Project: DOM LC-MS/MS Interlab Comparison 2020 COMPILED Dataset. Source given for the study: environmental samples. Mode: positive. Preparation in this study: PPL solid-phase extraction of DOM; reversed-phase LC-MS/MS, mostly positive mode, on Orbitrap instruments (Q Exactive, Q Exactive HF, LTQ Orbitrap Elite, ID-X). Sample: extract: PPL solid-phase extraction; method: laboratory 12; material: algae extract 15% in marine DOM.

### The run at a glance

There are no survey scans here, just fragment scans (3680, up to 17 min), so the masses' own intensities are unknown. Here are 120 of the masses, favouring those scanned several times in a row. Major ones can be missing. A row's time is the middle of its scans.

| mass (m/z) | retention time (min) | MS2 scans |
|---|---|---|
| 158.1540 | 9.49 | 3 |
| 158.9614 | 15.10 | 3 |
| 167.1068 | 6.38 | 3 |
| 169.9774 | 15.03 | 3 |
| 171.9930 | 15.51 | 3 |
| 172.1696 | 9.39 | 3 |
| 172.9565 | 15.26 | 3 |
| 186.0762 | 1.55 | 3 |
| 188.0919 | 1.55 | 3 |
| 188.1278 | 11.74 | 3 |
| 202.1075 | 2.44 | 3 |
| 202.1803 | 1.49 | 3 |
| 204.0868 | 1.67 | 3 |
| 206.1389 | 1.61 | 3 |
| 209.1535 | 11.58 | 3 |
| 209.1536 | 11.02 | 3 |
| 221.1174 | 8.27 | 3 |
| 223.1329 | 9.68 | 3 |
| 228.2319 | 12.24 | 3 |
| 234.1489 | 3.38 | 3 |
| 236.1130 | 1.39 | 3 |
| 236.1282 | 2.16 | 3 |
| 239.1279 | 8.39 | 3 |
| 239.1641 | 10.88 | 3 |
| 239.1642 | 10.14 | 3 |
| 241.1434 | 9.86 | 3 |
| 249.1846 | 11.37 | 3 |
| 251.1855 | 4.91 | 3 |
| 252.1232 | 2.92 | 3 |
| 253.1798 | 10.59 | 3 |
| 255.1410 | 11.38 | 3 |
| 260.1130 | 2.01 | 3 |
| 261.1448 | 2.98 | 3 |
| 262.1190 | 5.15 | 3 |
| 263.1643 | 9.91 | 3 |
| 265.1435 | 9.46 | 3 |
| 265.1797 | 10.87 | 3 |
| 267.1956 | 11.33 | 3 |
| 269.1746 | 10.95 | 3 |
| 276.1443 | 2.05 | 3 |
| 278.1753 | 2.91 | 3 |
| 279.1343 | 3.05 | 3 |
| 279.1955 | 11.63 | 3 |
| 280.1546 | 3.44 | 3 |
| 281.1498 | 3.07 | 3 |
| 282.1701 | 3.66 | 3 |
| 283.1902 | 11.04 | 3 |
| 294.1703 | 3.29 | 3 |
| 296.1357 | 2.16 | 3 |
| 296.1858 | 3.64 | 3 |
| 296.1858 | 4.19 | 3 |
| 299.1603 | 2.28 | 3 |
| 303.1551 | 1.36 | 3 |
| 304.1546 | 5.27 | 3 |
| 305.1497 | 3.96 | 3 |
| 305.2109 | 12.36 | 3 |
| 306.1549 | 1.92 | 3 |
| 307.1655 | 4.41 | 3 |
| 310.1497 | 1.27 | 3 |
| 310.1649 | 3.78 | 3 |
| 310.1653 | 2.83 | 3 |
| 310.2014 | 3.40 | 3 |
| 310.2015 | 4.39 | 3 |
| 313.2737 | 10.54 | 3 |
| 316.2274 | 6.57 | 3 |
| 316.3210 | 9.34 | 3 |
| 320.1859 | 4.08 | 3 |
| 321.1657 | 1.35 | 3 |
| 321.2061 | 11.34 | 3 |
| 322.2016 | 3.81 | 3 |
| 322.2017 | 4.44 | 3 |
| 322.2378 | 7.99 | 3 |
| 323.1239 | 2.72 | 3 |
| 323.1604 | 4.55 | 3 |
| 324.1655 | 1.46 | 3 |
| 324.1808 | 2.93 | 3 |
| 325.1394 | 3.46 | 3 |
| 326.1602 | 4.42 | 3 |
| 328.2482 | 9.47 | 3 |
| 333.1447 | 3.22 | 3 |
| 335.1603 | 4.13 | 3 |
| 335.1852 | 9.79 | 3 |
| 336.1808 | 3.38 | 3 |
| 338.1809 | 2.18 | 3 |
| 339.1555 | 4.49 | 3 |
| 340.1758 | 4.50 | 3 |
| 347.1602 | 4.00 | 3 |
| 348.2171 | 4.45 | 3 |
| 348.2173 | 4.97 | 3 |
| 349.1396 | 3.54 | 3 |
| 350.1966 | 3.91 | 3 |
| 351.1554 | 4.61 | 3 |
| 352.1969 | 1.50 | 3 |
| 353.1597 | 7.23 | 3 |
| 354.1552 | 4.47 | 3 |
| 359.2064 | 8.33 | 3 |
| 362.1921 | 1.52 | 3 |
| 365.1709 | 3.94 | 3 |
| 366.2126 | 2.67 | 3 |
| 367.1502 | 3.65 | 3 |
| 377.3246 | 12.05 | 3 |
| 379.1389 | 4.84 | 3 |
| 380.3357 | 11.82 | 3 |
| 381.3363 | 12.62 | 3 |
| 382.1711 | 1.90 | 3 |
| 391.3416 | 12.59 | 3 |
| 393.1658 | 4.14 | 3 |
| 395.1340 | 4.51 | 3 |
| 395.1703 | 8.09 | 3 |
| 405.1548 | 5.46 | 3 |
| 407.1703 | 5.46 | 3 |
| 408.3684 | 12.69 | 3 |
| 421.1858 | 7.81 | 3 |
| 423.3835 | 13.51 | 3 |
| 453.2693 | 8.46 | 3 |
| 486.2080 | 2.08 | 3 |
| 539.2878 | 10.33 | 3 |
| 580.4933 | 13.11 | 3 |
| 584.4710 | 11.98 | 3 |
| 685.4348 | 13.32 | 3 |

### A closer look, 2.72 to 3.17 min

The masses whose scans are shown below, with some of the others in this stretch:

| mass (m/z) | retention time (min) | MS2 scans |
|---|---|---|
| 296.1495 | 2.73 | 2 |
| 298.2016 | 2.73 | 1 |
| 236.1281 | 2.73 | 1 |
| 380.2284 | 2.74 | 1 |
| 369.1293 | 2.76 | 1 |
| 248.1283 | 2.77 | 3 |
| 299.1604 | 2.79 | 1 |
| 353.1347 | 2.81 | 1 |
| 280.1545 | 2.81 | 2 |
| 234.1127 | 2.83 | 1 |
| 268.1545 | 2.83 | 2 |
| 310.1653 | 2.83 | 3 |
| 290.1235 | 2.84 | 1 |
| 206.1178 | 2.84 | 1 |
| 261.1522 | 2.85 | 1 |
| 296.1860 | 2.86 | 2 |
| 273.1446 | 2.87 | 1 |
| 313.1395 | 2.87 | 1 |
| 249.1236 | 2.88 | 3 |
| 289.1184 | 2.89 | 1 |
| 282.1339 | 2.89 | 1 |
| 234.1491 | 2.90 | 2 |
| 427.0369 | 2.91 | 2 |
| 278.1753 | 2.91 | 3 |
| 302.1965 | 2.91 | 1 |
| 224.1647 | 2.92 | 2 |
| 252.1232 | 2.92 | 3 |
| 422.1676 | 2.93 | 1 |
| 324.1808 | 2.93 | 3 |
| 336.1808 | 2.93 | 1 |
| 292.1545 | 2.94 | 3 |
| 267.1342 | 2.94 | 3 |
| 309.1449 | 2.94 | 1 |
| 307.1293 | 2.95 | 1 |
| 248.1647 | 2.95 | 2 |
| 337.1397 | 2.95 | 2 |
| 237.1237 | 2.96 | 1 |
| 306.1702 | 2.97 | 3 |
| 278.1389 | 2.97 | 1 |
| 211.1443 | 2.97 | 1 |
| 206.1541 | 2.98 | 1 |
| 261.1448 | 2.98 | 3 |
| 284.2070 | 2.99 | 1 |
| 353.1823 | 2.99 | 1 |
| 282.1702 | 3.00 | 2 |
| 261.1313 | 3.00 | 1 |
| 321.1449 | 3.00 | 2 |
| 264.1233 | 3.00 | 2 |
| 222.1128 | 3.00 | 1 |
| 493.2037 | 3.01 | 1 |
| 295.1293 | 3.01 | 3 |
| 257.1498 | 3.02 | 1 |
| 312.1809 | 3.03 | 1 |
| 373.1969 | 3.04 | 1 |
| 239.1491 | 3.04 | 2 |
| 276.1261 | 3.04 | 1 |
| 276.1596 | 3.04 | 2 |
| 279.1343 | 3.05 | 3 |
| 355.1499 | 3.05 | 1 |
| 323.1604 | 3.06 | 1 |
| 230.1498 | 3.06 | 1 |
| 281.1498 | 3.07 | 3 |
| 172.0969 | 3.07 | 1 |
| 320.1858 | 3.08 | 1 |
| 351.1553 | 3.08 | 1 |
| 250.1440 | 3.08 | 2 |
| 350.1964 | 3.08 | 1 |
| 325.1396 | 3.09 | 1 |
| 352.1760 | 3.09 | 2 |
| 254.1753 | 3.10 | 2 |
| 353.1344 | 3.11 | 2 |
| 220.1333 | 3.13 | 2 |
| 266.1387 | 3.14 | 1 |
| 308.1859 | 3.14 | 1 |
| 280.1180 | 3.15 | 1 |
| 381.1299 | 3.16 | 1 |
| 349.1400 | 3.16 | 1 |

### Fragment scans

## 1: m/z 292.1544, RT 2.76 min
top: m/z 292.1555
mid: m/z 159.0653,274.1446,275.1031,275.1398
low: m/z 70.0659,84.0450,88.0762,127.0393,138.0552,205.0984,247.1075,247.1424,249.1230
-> Ion formula probably C16H22NO4+.
Fragment ions: 292.1555 C16H22NO4+ precursor; 274.1446 C16H20NO3+ (loss of H2O); 159.0653 C7H11O4+ (loss of C9H11N); 138.0552 C7H8NO2+ (loss of C9H14O2); 127.0393 C6H7O3+ (loss of C10H15NO); 88.0762 C4H10NO+; 84.0450 C4H6NO+; 70.0659 C4H8N+

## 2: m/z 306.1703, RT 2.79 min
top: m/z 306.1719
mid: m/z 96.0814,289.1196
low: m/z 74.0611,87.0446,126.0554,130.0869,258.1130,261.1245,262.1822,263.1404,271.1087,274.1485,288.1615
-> Likely formula C17H23NO4 ([M+H]+, ion C17H24NO4+). This scan alone may not settle the call.
Fragment ions: 306.1719 C17H24NO4+ precursor; 258.1130 C15H16NO3+; 130.0869 C6H12NO2+ (loss of C11H12O2); 126.0554 C6H8NO2+ (loss of C11H16O2); 96.0814 C6H10N+; 87.0446 C4H7O2+; 74.0611 C3H8NO+

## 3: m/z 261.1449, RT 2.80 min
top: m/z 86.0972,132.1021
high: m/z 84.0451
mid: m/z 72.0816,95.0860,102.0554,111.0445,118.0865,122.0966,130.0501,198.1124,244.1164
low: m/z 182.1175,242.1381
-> C11H20N2O5, [M+H]+: gamma-Glutamylleucine or an isomer (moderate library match). C(CC(C)C)(NC(=O)CCC(N)C(=O)O)C(=O)O.
Fragment ions: 198.1124 C10H16NO3+ (loss of CH5NO2); 132.1021 C6H14NO2+ (loss of C5H7NO3); 130.0501 C5H8NO3+ (loss of C6H13NO2); 102.0554 C4H8NO2+ (loss of C7H13NO3); 86.0972 C5H12N+ (loss of C6H9NO5); 84.0451 C4H6NO+ (loss of C7H15NO4)

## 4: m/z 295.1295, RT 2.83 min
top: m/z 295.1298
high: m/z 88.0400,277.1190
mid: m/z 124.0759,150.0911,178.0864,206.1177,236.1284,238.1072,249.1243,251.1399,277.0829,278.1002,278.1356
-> Likely formula C14H18N2O5 ([M+H]+, ion C14H19N2O5+).
Fragment ions: 295.1298 C14H19N2O5+ precursor; 277.1190 C14H17N2O4+ (loss of H2O); 251.1399 C13H19N2O3+ (loss of CO2); 249.1243 C13H17N2O3+ (loss of CH2O2); 238.1072 C12H16NO4+ (loss of C2H3NO); 236.1284 C13H18NO3+ (loss of CHNO2); 206.1177 C12H16NO2+ (loss of C2H3NO3); 178.0864 C10H12NO2+ (loss of C4H7NO3); 150.0911 C9H12NO+ (loss of C5H7NO4); 124.0759 C7H10NO+ (loss of C7H9NO4); 88.0400 C3H6NO2+
Chance of each structure for C14H18N2O5 [M+H]+: NC(=O)CCC(NC(Cc1ccccc1)C(=O)O)C(=O)O, p=0.16; Aspartame, COC(=O)C(Cc1ccccc1)NC(=O)C(N)CC(=O)O, p=0.04; other, p=0.80

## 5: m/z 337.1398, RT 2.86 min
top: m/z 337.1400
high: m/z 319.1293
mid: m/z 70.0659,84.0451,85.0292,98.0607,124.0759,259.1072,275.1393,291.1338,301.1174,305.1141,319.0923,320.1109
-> Composition C16H21N2O6+; not identified further.
Fragment ions: 337.1400 C16H21N2O6+ precursor; 319.1293 C16H19N2O5+ (loss of H2O); 305.1141 C15H17N2O5+ (loss of CH4O); 291.1338 C15H19N2O4+ (loss of CH2O2); 275.1393 C15H19N2O3+ (loss of CH2O3); 124.0759 C7H10NO+; 98.0607 C5H8NO+; 85.0292 C4H5O2+; 84.0451 C4H6NO+; 70.0659 C4H8N+

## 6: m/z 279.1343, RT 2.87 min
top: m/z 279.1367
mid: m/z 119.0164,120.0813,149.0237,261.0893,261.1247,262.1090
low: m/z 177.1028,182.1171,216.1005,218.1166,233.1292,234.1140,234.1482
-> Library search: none. Formula candidates: C14H19N2O4+ 0.94. The first would be C14H18N2O4 as [M+H]+. Assuming C14H19N2O4+: assigned ions: 262.1090 C14H16NO4+, 261.1247 C14H17N2O3+, 234.1140 C13H16NO3+, 233.1292 C13H17N2O2+, 177.1028 C10H13N2O+, 149.0237 C8H5O3+, 120.0813 C8H10N+. Neutral losses: NH3 to 262.1090, H2O to 261.1247, CH3NO to 234.1140, CH2O2 to 233.1292.

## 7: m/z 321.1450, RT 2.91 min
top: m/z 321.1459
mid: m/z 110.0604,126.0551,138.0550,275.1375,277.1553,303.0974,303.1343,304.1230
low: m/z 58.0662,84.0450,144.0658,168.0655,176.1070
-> Ion formula probably C16H21N2O5+.
Fragment ions: 321.1459 C16H21N2O5+ precursor; 303.1343 C16H19N2O4+ (loss of H2O); 277.1553 C15H21N2O3+ (loss of CO2); 176.1070 C11H14NO+ (loss of C5H7NO4); 168.0655 C8H10NO3+ (loss of C8H11NO2); 144.0658 C6H10NO3+ (loss of C10H11NO2); 138.0550 C7H8NO2+ (loss of C9H13NO3); 126.0551 C6H8NO2+ (loss of C10H13NO3); 110.0604 C6H8NO+; 84.0450 C4H6NO+; 58.0662 C3H8N+

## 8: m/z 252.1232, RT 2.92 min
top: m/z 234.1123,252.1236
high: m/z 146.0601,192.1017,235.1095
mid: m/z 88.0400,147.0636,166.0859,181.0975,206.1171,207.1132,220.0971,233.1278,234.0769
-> Likely formula C13H17NO4 ([M+H]+, ion C13H18NO4+). Likely class: Carboxylic acids and derivatives.
Fragment ions: 252.1236 C13H18NO4+ precursor; 234.1123 C13H16NO3+ (loss of H2O); 220.0971 C12H14NO3+ (loss of CH4O); 192.1017 C11H14NO2+ (loss of C2H4O2); 166.0859 C9H12NO2+ (loss of C4H6O2); 146.0601 C9H8NO+ (loss of C4H10O3); 88.0400 C3H6NO2+ (loss of C10H12O2)

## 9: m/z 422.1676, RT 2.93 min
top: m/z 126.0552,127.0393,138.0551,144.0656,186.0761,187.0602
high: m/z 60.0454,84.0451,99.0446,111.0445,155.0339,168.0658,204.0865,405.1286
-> Composition C17H28NO11+; not identified further.
Fragment ions: 204.0865 C8H14NO5+; 187.0602 C8H11O5+; 186.0761 C8H12NO4+; 168.0658 C8H10NO3+; 155.0339 C7H7O4+; 144.0656 C6H10NO3+; 138.0551 C7H8NO2+; 127.0393 C6H7O3+; 126.0552 C6H8NO2+; 111.0445 C6H7O2+; 99.0446 C5H7O2+; 84.0451 C4H6NO+; 60.0454 C2H6NO+

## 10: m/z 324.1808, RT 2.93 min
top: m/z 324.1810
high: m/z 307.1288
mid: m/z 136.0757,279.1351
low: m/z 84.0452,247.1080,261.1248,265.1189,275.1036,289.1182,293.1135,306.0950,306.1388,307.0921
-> Ion formula probably C17H26NO5+. This scan alone may not settle the call.

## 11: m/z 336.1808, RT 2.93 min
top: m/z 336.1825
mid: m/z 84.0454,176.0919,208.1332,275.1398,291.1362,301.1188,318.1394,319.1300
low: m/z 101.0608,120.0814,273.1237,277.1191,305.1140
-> Ion formula probably C18H26NO5+. This scan alone may not settle the call.

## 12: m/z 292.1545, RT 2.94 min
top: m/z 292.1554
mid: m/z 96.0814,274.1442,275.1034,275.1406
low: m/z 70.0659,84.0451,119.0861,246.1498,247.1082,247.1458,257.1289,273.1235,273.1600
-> Ion formula probably C16H22NO4+.
Fragment ions: 292.1554 C16H22NO4+ precursor; 274.1442 C16H20NO3+ (loss of H2O); 246.1498 C15H20NO2+ (loss of CH2O2); 119.0861 C9H11+ (loss of C7H11NO4); 96.0814 C6H10N+ (loss of C10H12O4); 84.0451 C4H6NO+; 70.0659 C4H8N+

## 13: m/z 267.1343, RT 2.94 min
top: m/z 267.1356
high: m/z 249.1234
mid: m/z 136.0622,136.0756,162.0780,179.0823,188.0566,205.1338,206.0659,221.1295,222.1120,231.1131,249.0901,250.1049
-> Likely formula C13H18N2O4 ([M+H]+, ion C13H19N2O4+).
Fragment ions: 267.1356 C13H19N2O4+ precursor; 249.1234 C13H17N2O3+ (loss of H2O); 231.1131 C13H15N2O2+ (loss of 2 H2O); 221.1295 C12H17N2O2+ (loss of CH2O2); 205.1338 C12H17N2O+ (loss of CH2O3); 179.0823 C9H11N2O2+ (loss of C4H8O2); 136.0756 C8H10NO+ (loss of C5H9NO3)

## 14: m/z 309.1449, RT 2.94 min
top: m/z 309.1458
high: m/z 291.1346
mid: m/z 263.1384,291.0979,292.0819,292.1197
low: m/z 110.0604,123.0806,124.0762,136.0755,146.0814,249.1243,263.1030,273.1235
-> Composition C15H21N2O5+; not identified further.
Fragment ions: 309.1458 C15H21N2O5+ precursor; 292.1197 C15H18NO5+ (loss of NH3); 291.1346 C15H19N2O4+ (loss of H2O); 273.1235 C15H17N2O3+ (loss of 2 H2O); 263.1030 C13H15N2O4+ (loss of C2H6O); 249.1243 C13H17N2O3+ (loss of C2H4O2); 146.0814 C6H12NO3+ (loss of C9H9NO2); 136.0755 C8H10NO+ (loss of C7H11NO4); 124.0762 C7H10NO+ (loss of C8H11NO4); 110.0604 C6H8NO+ (loss of C9H13NO4)

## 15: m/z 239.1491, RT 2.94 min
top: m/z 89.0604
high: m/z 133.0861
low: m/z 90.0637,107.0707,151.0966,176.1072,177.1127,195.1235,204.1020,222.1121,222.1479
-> Composition C10H23O6+; not identified further. Likely class: Organooxygen compounds. May be an in-source fragment.
Fragment ions: 89.0604 C4H9O2+ (loss of C6H14O4)

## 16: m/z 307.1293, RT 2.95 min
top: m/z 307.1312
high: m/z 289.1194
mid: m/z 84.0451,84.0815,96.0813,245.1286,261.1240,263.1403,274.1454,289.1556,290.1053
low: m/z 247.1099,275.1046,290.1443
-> Composition C15H19N2O5+; not identified further.
Fragment ions: 307.1312 C15H19N2O5+ precursor; 289.1194 C15H17N2O4+ (loss of H2O); 275.1046 C14H15N2O4+ (loss of CH4O); 263.1403 C14H19N2O3+ (loss of CO2); 261.1240 C14H17N2O3+ (loss of CH2O2); 245.1286 C14H17N2O2+ (loss of CH2O3); 96.0813 C6H10N+; 84.0815 C5H10N+; 84.0451 C4H6NO+

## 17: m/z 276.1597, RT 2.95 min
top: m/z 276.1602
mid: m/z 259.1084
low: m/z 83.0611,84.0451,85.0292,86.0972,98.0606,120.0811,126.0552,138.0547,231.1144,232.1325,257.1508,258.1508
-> Ion formula probably C16H22NO3+.
Fragment ions: 276.1602 C16H22NO3+ precursor; 138.0547 C7H8NO2+ (loss of C9H14O); 126.0552 C6H8NO2+ (loss of C10H14O); 120.0811 C8H10N+ (loss of C8H12O3); 98.0606 C5H8NO+ (loss of C11H14O2); 86.0972 C5H12N+ (loss of C11H10O3); 85.0292 C4H5O2+ (loss of C12H17NO); 84.0451 C4H6NO+ (loss of C12H16O2)

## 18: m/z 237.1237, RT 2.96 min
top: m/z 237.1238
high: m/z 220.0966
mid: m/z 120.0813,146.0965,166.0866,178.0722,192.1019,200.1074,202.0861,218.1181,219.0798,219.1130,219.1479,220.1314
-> Composition C12H17N2O3+; not identified further.
Fragment ions: 237.1238 C12H17N2O3+ precursor; 220.0966 C12H14NO3+ (loss of NH3); 219.1130 C12H15N2O2+ (loss of H2O); 202.0861 C12H12NO2+ (loss of H2O + NH3); 192.1019 C11H14NO2+ (loss of CH3NO); 166.0866 C9H12NO2+ (loss of C3H5NO); 146.0965 C10H12N+ (loss of C2H5NO3); 120.0813 C8H10N+ (loss of C4H7NO3)

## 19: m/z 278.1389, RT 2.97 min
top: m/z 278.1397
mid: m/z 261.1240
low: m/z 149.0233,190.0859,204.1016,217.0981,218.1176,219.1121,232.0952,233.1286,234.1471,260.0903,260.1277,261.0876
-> Likely formula C15H19NO4 ([M+H]+, ion C15H20NO4+).

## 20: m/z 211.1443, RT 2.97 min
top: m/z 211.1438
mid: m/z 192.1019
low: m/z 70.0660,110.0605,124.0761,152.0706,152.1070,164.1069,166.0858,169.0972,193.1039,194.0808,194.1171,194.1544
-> Composition C11H19N2O2+; not identified further.
Fragment ions: 211.1438 C11H19N2O2+ precursor; 169.0972 C8H13N2O2+ (loss of C3H6); 166.0858 C9H12NO2+ (loss of C2H7N); 164.1069 C10H14NO+ (loss of CH5NO); 152.1070 C9H14NO+ (loss of C2H5NO); 152.0706 C8H10NO2+ (loss of C3H9N); 124.0761 C7H10NO+ (loss of C4H9NO); 110.0605 C6H8NO+ (loss of C5H11NO); 70.0660 C4H8N+ (loss of C7H11NO2)

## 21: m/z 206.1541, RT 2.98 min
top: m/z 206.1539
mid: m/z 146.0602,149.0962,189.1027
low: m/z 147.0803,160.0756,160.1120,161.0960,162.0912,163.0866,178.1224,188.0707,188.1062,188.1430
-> Likely formula C13H19NO ([M+H]+, ion C13H20NO+).

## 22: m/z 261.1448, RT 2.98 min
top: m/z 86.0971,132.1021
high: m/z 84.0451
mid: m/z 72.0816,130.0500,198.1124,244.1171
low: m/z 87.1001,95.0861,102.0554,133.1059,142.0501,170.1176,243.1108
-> [M+H]+, C11H20N2O5, CC(C)CC(NC(=O)CCC(N)C(=O)O)C(=O)O, gamma-Glutamylleucine [level 2] No standard was run, so an isomer is possible. Class: Organic acids and derivatives / Carboxylic acids and derivatives.
Fragment ions: 198.1124 C10H16NO3+ (loss of CH5NO2); 170.1176 C9H16NO2+ (loss of C2H5NO3); 142.0501 C6H8NO3+ (loss of C5H13NO2); 132.1021 C6H14NO2+ (loss of C5H7NO3); 130.0500 C5H8NO3+ (loss of C6H13NO2); 102.0554 C4H8NO2+ (loss of C7H13NO3); 86.0971 C5H12N+ (loss of C6H9NO5); 84.0451 C4H6NO+ (loss of C7H15NO4)

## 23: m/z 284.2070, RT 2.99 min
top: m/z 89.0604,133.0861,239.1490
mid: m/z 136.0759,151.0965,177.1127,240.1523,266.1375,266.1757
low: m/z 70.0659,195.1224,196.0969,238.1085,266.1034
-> Tentatively 3,6,9,12,15-Pentaoxaheptadecan-1-ol, CCOCCOCCOCCOCCOCCO (C12H26O6, [M+NH4]+). Likely class: Organooxygen compounds.
Fragment ions: 239.1490 C10H23O6+ (loss of C2H7N); 151.0965 C6H15O4+ (loss of C6H15NO2); 89.0604 C4H9O2+
Chance of each structure for C12H26O6 [M+NH4]+: 3,6,9,12,15-Pentaoxaheptadecan-1-ol, CCOCCOCCOCCOCCOCCO, p=0.52; other, p=0.48

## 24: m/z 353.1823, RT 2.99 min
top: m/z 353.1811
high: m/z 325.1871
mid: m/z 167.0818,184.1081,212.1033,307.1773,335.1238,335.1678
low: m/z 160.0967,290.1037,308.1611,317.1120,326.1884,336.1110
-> Composition C16H25N4O5+; not identified further. This scan alone may not settle the call.
Fragment ions: 353.1811 C16H25N4O5+ precursor; 325.1871 C15H25N4O4+ (loss of CO); 308.1611 C15H22N3O4+ (loss of CH3NO); 307.1773 C15H23N4O3+ (loss of CH2O2); 212.1033 C9H14N3O3+ (loss of C7H11NO2); 184.1081 C8H14N3O2+ (loss of C8H11NO3); 167.0818 C8H11N2O2+ (loss of C8H14N2O3); 160.0967 C7H14NO3+ (loss of C9H11N3O2)

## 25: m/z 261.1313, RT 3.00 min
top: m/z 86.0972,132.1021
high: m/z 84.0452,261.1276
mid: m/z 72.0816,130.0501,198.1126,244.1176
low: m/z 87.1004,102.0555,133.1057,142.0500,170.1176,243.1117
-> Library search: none. No confident formula. Fragments with one fitting formula: 132.1021 C6H14NO2+, 86.0972 C5H12N+, 84.0452 C4H6NO+.

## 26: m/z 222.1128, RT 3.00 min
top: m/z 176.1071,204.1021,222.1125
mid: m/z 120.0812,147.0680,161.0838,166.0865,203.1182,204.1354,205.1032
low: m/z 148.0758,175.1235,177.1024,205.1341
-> Composition C12H16NO3+; not identified further.
Fragment ions: 222.1125 C12H16NO3+ precursor; 204.1021 C12H14NO2+ (loss of H2O); 176.1071 C11H14NO+ (loss of CH2O2); 166.0865 C9H12NO2+ (loss of C3H4O); 148.0758 C9H10NO+ (loss of C3H6O2); 147.0680 C9H9NO+•; 120.0812 C8H10N+ (loss of C4H6O3)

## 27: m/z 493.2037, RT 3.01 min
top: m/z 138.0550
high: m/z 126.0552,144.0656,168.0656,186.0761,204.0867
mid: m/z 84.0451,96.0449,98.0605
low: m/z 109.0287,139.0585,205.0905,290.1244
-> Composition C20H33N2O12+; not identified further. Likely class: Organooxygen compounds.
Fragment ions: 204.0867 C8H14NO5+; 186.0761 C8H12NO4+; 168.0656 C8H10NO3+; 144.0656 C6H10NO3+; 138.0550 C7H8NO2+; 126.0552 C6H8NO2+; 98.0605 C5H8NO+; 96.0449 C5H6NO+; 84.0451 C4H6NO+

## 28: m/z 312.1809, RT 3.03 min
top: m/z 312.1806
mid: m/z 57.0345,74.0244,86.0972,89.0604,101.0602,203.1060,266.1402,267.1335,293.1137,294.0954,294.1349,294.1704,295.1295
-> Ion formula probably C16H26NO5+.
Fragment ions: 312.1806 C16H26NO5+ precursor; 294.1704 C16H24NO4+ (loss of H2O); 266.1402 C14H20NO4+ (loss of C2H6O); 101.0602 C5H9O2+; 89.0604 C4H9O2+; 86.0972 C5H12N+; 74.0244 C2H4NO2+; 57.0345 C3H5O+

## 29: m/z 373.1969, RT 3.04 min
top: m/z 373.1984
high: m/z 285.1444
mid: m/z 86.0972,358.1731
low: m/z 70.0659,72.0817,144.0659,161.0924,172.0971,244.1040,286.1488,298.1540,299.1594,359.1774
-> Ion formula probably C17H29N2O7+. This scan alone may not settle the call.
Fragment ions: 373.1984 C17H29N2O7+ precursor; 285.1444 C13H21N2O5+ (loss of C4H8O2); 172.0971 C8H14NO3+; 161.0924 C6H13N2O3+; 144.0659 C6H10NO3+; 86.0972 C5H12N+; 72.0817 C4H10N+; 70.0659 C4H8N+

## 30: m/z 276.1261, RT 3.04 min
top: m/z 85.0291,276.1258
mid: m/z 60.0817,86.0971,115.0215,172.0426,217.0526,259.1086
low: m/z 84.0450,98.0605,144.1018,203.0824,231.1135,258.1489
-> Ion formula probably C12H22NO4S+.
Fragment ions: 276.1258 C12H22NO4S+ precursor; 172.0426 C7H10NO2S+ (loss of C5H12O2); 115.0215 C5H7OS+ (loss of C7H15NO3); 98.0605 C5H8NO+ (loss of C7H14O3S); 86.0971 C5H12N+ (loss of C7H10O4S); 85.0291 C4H5O2+ (loss of C8H17NO2S); 84.0450 C4H6NO+ (loss of C8H16O3S); 60.0817 C3H10N+

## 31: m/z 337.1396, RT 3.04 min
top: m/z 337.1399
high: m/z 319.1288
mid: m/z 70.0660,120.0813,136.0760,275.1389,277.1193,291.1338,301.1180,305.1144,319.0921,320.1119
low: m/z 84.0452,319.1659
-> Composition C16H21N2O6+; not identified further.
Fragment ions: 337.1399 C16H21N2O6+ precursor; 319.1288 C16H19N2O5+ (loss of H2O); 305.1144 C15H17N2O5+ (loss of CH4O); 291.1338 C15H19N2O4+ (loss of CH2O2); 277.1193 C14H17N2O4+ (loss of C2H4O2); 275.1389 C15H19N2O3+ (loss of CH2O3); 136.0760 C8H10NO+; 120.0813 C8H10N+; 84.0452 C4H6NO+; 70.0660 C4H8N+

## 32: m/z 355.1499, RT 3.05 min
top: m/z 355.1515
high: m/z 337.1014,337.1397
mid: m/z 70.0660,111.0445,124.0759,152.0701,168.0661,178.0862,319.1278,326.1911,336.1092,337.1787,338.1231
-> Ion formula probably C16H23N2O7+. Another ion of the same compound would help confirm this.
Fragment ions: 355.1515 C16H23N2O7+ precursor; 337.1397 C16H21N2O6+ (loss of H2O); 178.0862 C10H12NO2+ (loss of C6H11NO5); 168.0661 C8H10NO3+ (loss of C8H13NO4); 124.0759 C7H10NO+; 111.0445 C6H7O2+; 70.0660 C4H8N+

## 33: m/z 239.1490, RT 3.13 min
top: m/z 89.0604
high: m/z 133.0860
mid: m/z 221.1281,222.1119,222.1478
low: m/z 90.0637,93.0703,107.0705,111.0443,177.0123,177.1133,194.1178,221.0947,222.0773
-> [M+H]+ of C10H22O6, probably pentaethylene glycol, OCCOCCOCCOCCOCCO. Likely class: Organooxygen compounds.
Fragment ions: 107.0705 C4H11O3+ from *OCCOCCO; 89.0604 C4H9O2+ from *CCOCCO
Chance of each structure for C10H22O6 [M+H]+: pentaethylene glycol, OCCOCCOCCOCCOCCO, p=0.76; other, p=0.24

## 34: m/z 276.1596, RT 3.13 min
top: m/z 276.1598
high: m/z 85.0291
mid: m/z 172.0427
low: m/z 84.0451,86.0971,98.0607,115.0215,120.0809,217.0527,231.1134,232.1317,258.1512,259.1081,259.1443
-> Ion formula probably C16H22NO3+.
Fragment ions: 276.1598 C16H22NO3+ precursor; 120.0809 C8H10N+ (loss of C8H12O3); 98.0607 C5H8NO+ (loss of C11H14O2); 86.0971 C5H12N+ (loss of C11H10O3); 85.0291 C4H5O2+ (loss of C12H17NO); 84.0451 C4H6NO+ (loss of C12H16O2)

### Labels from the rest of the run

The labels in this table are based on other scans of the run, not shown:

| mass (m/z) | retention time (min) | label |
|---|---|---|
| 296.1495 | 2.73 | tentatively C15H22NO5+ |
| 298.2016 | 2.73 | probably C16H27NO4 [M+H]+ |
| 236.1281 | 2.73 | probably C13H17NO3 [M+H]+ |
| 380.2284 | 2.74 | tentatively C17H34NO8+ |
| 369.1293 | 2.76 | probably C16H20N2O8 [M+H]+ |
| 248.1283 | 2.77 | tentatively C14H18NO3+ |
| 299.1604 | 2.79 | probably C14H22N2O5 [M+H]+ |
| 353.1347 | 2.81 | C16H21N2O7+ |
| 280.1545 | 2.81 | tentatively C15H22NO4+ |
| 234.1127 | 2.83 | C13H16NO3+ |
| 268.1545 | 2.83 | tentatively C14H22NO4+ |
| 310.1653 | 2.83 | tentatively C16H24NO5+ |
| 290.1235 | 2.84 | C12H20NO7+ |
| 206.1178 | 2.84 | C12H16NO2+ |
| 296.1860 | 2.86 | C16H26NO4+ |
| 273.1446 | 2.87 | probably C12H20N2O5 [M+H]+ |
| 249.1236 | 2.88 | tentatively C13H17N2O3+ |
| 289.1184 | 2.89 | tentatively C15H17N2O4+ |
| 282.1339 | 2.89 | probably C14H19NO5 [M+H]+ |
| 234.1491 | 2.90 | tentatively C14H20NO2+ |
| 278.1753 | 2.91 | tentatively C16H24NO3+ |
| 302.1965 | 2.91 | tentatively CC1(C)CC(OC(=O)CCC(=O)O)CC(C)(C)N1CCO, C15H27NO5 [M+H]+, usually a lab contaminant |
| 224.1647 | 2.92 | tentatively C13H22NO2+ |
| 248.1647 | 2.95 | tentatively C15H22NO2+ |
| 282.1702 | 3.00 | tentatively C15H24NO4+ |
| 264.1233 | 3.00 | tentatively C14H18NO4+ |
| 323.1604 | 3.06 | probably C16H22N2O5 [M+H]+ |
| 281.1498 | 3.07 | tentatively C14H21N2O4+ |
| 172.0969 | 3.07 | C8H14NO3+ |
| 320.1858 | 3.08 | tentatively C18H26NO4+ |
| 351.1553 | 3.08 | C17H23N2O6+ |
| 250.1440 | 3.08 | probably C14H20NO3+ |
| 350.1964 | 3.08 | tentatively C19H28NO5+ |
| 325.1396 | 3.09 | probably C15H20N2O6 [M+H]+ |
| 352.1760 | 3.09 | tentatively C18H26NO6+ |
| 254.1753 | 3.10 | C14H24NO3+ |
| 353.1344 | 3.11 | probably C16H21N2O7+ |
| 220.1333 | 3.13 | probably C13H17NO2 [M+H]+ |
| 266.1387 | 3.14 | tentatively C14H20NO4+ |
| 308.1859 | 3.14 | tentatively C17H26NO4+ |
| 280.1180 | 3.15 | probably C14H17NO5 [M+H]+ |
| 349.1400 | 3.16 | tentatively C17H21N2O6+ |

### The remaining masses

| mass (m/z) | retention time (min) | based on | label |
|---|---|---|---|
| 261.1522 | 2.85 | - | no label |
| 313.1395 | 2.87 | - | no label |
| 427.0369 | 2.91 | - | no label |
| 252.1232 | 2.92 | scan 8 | probably C13H17NO4 [M+H]+ |
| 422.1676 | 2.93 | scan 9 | C17H28NO11+ |
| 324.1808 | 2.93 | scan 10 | tentatively C17H26NO5+ |
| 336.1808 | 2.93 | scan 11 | tentatively C18H26NO5+ |
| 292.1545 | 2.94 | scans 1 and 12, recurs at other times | tentatively C16H22NO4+ (perhaps background, or a peak's tail) |
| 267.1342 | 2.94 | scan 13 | probably C13H18N2O4 [M+H]+ |
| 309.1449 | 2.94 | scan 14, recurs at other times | C15H21N2O5+ (perhaps background, or a peak's tail) |
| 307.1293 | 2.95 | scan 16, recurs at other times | C15H19N2O5+ (perhaps background, or a peak's tail) |
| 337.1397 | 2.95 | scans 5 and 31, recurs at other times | C16H21N2O6+ (perhaps background, or a peak's tail) |
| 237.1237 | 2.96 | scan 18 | C12H17N2O3+ |
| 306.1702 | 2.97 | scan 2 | probably C17H23NO4 [M+H]+ |
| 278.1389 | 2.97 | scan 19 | probably C15H19NO4 [M+H]+ |
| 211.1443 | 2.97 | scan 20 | C11H19N2O2+ |
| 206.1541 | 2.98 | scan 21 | probably C13H19NO [M+H]+ |
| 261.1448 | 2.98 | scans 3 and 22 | putatively gamma-Glutamylleucine or an isomer, C11H20N2O5 [M+H]+ |
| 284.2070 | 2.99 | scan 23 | tentatively 3,6,9,12,15-Pentaoxaheptadecan-1-ol, C12H26O6 [M+NH4]+, usually a lab contaminant |
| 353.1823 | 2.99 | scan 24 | probably C16H25N4O5+ |
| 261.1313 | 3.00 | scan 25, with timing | probably [M+Na]+ of the molecule that gives 239.1491 (likely pentaethylene glycol), usually a lab contaminant |
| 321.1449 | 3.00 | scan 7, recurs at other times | tentatively C16H21N2O5+ (perhaps background, or a peak's tail) |
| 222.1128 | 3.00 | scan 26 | C12H16NO3+ |
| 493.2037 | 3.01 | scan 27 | C20H33N2O12+ |
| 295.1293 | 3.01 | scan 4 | probably C14H18N2O5 [M+H]+ |
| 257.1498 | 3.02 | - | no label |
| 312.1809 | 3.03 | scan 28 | tentatively C16H26NO5+ |
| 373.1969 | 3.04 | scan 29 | tentatively C17H29N2O7+ |
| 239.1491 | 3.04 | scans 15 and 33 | likely pentaethylene glycol, C10H22O6 [M+H]+, usually a lab contaminant |
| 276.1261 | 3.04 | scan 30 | tentatively C12H22NO4S+ |
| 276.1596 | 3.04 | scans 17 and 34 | tentatively C16H22NO3+ |
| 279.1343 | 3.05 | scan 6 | no label |
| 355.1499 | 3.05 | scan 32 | tentatively C16H23N2O7+ |
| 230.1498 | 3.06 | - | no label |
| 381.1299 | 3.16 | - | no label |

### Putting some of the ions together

- At 3.04 min, 2 masses probably come from one molecule, likely pentaethylene glycol (C10H22O6), usually a lab contaminant: 239.1491 [M+H]+ and 261.1313 [M+Na]+.